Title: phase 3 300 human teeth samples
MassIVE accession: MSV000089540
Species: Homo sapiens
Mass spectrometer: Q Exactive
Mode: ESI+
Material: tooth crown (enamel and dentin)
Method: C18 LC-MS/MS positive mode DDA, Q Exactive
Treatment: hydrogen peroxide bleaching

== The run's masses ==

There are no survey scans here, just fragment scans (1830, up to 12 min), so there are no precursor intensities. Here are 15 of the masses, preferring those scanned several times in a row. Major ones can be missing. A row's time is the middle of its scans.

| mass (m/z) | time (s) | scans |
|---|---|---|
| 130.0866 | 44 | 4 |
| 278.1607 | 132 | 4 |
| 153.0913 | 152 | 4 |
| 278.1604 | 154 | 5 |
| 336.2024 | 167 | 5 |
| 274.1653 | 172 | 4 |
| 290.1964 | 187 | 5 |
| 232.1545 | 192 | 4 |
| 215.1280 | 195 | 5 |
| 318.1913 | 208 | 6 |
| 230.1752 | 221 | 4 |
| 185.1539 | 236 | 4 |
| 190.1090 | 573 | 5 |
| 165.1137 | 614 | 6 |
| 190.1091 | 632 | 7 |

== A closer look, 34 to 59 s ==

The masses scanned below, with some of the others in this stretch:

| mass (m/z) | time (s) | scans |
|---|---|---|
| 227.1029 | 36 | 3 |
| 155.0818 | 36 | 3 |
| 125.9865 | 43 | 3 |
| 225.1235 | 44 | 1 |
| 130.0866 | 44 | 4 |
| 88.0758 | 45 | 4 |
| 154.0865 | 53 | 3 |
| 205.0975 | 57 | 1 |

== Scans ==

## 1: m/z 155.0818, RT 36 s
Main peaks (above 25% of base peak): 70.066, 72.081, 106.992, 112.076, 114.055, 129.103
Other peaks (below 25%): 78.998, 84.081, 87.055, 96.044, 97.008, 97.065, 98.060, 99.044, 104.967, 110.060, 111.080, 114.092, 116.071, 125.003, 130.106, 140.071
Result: The ion is C7H11N2O2+.

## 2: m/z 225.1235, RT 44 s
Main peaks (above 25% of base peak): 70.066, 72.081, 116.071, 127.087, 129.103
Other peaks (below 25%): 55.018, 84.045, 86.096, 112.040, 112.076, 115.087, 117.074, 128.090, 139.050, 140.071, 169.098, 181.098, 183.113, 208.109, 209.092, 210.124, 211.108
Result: C11H17N2O3+; most likely C11H16N2O3 as [M+H]+. No structure assigned. Estimated probability 0.81.
Peaks:
- 211.108 C10H15N2O3+ (CH2 lost)
- 209.092 C10H13N2O3+ (CH4 lost)
- 183.113 C9H15N2O2+ (C2H2O lost)
- 181.098 C9H13N2O2+ (C2H4O lost)
- 169.098 C8H13N2O2+ (C3H4O lost)
- 140.071 C7H10NO2+ (C4H7NO lost)
- 139.050 C6H7N2O2+ (C5H10O lost)
- 129.103 C6H13N2O+ (C5H4O2 lost)
- 127.087 C6H11N2O+ (C5H6O2 lost)
- 116.071 C5H10NO2+
- 115.087 C5H11N2O+
- 112.076 C6H10NO+
- 112.040 C5H6NO2+
- 86.096 C5H12N+
- 84.045 C4H6NO+
- 72.081 C4H10N+
- 70.066 C4H8N+
- 55.018 C3H3O+

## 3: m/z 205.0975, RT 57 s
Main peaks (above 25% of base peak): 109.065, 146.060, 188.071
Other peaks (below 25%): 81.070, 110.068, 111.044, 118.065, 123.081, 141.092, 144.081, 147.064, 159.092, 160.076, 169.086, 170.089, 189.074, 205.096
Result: Tentatively Tryptophan, NC(Cc1c[nH]c2ccccc12)C(=O)O or a related isomer (C11H12N2O2, [M+H]+). Estimated probability 0.50. Class: Indoles and derivatives.
Peaks:
- 205.096 C11H13N2O2+ (precursor)
- 188.071 C11H10NO2+ (NH3 lost)
- 160.076 C10H10NO+ (CH3NO lost)
- 159.092 C10H11N2+ (CH2O2 lost)
- 146.060 C9H8NO+ (C2H5NO lost)
- 144.081 C10H10N+ (CH3NO2 lost)
- 123.081 C8H11O+ (C3H2N2O lost)
- 111.044 C6H7O2+ (C5H6N2 lost)
- 109.065 C7H9O+ (C4H4N2O lost)
- 81.070 C6H9+
Possible structures for C11H12N2O2 [M+H]+ (probability):
- Tryptophan, NC(Cc1c[nH]c2ccccc12)C(=O)O, p=0.41
- not listed, p=0.59

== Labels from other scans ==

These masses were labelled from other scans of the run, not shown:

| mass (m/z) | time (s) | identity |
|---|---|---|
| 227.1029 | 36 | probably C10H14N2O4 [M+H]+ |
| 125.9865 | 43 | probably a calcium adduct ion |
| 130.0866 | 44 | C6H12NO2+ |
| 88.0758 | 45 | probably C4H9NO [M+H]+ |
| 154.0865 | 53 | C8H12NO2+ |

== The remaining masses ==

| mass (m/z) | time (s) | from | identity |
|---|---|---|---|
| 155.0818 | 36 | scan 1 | probably C7H11N2O2+ |
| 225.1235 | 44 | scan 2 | probably C11H16N2O3 [M+H]+ |
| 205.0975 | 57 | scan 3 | tentatively Tryptophan or an isomer, C11H12N2O2 [M+H]+ |